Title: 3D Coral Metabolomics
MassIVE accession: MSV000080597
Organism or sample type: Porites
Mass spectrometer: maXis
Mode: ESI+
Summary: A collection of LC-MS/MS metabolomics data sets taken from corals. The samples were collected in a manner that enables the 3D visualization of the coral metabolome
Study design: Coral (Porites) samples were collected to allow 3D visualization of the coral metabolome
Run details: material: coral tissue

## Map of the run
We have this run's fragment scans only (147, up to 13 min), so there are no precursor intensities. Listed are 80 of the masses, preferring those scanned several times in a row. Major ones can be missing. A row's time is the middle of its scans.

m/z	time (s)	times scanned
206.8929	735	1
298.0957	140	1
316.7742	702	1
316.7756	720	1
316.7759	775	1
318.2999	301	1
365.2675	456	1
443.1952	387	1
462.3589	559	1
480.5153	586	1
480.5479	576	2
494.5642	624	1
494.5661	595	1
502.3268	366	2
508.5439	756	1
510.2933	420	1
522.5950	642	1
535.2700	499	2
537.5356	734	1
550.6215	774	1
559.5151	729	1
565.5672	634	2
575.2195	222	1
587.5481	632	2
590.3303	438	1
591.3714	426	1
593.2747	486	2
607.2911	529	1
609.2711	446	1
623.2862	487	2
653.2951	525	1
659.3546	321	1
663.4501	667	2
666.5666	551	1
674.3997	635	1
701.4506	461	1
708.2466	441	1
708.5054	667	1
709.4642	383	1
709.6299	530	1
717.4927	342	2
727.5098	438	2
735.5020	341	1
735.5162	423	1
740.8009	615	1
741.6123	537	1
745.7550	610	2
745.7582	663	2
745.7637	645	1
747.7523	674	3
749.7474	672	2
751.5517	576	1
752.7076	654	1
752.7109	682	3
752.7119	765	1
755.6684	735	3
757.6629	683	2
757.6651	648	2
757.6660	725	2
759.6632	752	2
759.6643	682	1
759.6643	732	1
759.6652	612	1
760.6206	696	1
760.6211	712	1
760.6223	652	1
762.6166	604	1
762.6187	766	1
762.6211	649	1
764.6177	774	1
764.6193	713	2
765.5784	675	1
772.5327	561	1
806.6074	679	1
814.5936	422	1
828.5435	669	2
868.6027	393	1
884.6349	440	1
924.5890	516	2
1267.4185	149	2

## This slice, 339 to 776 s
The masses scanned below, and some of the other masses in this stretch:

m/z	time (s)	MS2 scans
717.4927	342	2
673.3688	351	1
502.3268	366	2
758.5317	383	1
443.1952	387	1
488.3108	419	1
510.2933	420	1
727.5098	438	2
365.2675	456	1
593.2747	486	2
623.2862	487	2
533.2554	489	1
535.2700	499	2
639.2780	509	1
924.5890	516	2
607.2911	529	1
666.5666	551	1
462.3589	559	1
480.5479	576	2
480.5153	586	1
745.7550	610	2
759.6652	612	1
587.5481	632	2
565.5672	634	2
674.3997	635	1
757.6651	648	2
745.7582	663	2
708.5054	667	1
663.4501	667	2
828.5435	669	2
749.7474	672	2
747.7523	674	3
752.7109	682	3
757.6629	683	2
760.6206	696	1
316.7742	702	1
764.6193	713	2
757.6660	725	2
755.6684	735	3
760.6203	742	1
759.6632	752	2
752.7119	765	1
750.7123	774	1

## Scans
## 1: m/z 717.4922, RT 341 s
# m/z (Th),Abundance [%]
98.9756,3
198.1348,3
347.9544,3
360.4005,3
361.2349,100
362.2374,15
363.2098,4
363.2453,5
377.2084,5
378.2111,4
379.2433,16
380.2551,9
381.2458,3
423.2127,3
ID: Ion formula probably C42H69O9+.
Fragment ions: 379.2433 C29H31+ | 377.2084 C25H29O3+ | 361.2349 C22H33O4+

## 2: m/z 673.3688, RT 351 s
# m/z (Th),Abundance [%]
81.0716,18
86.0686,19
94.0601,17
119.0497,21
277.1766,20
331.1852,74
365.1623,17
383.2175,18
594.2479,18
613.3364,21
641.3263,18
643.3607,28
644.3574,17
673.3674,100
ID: Mass differences fit CH2O to 643.3607.

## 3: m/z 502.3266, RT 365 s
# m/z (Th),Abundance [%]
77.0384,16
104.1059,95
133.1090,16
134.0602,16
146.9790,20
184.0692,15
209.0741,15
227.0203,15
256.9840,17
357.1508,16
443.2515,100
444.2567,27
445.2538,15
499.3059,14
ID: Tentatively the lipid LPC O-16:1 (C24H50NO6P, [M+Na]+).

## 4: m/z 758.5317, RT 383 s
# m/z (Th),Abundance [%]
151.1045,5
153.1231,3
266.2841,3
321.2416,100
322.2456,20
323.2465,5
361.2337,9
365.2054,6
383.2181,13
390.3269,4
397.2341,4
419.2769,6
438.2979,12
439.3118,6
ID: Tentatively the lipid PE 36:3;O (C41H76NO9P, [M+H]+).
Fragment ions: 438.2979 C21H45NO6P+ | 419.2769 C25H39O5+ | 383.2181 C17H36O7P+ | 321.2416 C20H33O3+

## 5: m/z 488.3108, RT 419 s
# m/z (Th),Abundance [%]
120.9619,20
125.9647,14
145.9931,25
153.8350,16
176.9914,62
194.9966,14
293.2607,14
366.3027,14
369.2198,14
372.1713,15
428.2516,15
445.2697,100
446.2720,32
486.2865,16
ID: Probably LPE O-18:1, C23H48NO6P, as [M+Na]+.

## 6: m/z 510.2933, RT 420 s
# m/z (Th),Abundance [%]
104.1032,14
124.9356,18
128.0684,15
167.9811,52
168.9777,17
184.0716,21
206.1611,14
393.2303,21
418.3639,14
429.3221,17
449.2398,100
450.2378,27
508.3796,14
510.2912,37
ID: Comes out with scan 5, and the two masses fit one molecule, C23H48NO6P, as [M+Na]+ there and [M+2Na-H]+ here. From this scan alone: No annotation.

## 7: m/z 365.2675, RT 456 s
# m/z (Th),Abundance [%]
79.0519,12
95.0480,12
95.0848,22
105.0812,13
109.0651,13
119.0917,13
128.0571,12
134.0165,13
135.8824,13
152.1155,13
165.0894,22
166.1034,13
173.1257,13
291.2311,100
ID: Likely formula C22H36O4 ([M+H]+, ion C22H37O4+). Some main peaks are unassigned, so the spectrum may be mixed.

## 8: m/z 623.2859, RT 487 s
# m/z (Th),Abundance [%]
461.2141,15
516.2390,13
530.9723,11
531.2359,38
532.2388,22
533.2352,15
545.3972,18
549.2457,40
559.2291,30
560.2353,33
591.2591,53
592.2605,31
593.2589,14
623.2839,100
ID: Ion formula probably C36H39N4O6+. Likely class: Tetrapyrroles and derivatives.
Fragment ions: 623.2839 C36H39N4O6+ (precursor) | 591.2591 C35H35N4O5+ | 549.2457 C33H33N4O4+ | 516.2390 C31H34NO6+
Structure candidates for C36H38N4O6 [M+H]+, most likely first: C=Cc1c2[nH]c(c1C)C=C1NC(=C3c4[nH]c(c(C)c4C(=O)C3C(=O)OC)C=c3[nH]c(c(C=O)c3CC)=C2)C(CCC(=O)OC)C1C, p=10% | COC(=O)CCC1=C(C)C2=NC1=CC1=NC(=CC3=NC(=Cc4[nH]c(c(=C(C)O)c4C)=C2)C(C(C)=O)=C3C)C(C)=C1CCC(=O)OC, p=7% | COC(=O)CCC1=C(C)c2cc3[nH]c(cc4[nH]c(cc5nc(cc1n2)C(CCC(=O)OC)=C5C)c(C1CO1)c4C)c(C1CO1)c3C, p=6% | COC(=O)CCC1=C(C)c2cc3[nH]c(cc4nc(cc5[nH]c(cc1n2)c(CCC(=O)OC)c5C)C(C1CO1)=C4C)c(C1CO1)c3C, p=4% | COC(=O)CCc1c(C)c2cc3nc(cc4nc(cc5[nH]c(cc1[nH]2)c(CCC(=O)OC)c5C)C(CC=O)=C4C)C(CC=O)=C3C, p=3% | none of these, p=70%

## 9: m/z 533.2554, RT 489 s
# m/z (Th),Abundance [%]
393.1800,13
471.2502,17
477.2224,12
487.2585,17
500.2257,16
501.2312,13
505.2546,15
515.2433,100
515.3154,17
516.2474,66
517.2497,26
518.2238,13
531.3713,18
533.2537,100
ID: Mass differences fit H2O to 515.2433, CH4O to 501.2312.

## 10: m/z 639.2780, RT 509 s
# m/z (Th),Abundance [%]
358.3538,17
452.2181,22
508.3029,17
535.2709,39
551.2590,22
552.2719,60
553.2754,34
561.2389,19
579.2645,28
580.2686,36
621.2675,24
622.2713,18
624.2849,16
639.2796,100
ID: Mass differences fit H2O to 621.2675, C3H2O3 to 553.2754.

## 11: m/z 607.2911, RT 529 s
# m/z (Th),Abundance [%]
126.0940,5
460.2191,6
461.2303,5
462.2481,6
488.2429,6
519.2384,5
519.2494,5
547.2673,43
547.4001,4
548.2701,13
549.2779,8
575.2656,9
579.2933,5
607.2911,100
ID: Mass differences fit CO to 579.2933, CH4O to 575.2656, C2H4O2 to 547.2673, C6H10O4 to 461.2303.

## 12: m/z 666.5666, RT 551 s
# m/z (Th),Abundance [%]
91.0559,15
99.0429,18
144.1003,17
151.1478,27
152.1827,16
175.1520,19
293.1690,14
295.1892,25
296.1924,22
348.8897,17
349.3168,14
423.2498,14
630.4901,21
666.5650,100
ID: Ion formula probably C40H76NO6+. Some main peaks are unassigned, so the spectrum may be mixed.

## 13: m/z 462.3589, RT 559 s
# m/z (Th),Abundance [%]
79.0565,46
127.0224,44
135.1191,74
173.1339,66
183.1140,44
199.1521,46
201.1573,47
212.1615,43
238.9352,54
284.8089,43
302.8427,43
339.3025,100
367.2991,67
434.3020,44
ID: Ion formula probably C28H48NO4+. Some main peaks are unassigned, so the spectrum may be mixed.

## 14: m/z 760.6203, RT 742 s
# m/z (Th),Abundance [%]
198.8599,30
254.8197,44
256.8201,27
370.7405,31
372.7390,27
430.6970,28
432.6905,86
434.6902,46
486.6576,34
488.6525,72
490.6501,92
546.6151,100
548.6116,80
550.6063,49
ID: Ion formula probably C43H87NO7P+. Some main peaks are unassigned, so the spectrum may be mixed.

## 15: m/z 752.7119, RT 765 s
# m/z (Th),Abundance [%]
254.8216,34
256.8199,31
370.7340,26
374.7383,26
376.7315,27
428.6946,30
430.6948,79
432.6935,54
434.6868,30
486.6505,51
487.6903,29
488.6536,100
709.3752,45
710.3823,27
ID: Ion formula probably C47H94NO5+. Some main peaks are unassigned, so the spectrum may be mixed.

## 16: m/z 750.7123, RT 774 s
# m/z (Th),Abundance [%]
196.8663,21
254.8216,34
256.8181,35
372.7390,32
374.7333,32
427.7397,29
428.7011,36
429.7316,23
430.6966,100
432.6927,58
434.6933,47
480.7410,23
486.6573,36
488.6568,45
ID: Ion formula probably C51H92NO2+. Some main peaks are unassigned, so the spectrum may be mixed.

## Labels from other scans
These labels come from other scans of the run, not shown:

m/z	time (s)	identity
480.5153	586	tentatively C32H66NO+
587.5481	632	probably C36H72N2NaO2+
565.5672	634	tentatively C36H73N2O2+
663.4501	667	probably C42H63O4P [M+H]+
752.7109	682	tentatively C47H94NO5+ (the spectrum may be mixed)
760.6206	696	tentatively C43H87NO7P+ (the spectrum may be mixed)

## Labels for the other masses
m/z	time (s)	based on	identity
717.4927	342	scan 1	tentatively C42H69O9+
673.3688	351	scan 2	unknown
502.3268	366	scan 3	tentatively LPC O-16:1, C24H50NO6P [M+Na]+
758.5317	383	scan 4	tentatively PE 36:3;O, C41H76NO9P [M+H]+
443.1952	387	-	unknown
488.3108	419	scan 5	likely LPE O-18:1, C23H48NO6P [M+Na]+
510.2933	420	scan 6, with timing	probably [M+2Na-H]+ of the molecule that gives 488.3108 (likely LPE O-18:1)
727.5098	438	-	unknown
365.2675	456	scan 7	probably C22H36O4 [M+H]+ (the spectrum may be mixed)
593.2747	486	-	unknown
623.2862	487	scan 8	tentatively C36H39N4O6+
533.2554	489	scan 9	unknown
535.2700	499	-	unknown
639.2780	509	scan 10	unknown
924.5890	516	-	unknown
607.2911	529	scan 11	unknown
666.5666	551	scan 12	tentatively C40H76NO6+ (the spectrum may be mixed)
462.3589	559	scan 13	tentatively C28H48NO4+ (the spectrum may be mixed)
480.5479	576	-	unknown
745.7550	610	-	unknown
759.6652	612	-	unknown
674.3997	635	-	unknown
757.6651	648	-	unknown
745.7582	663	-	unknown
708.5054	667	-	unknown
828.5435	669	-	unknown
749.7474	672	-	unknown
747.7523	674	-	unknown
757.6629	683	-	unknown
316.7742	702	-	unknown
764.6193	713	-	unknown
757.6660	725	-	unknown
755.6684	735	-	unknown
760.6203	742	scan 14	tentatively C43H87NO7P+ (the spectrum may be mixed)
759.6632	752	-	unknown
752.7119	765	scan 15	tentatively C47H94NO5+ (the spectrum may be mixed)
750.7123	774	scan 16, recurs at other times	tentatively C51H92NO2+ (the spectrum may be mixed) (perhaps background, or a peak's tail)

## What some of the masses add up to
- At 419 s, 2 masses probably come from one molecule, likely LPE O-18:1 (C23H48NO6P): 488.3108 [M+Na]+ and 510.2933 [M+2Na-H]+.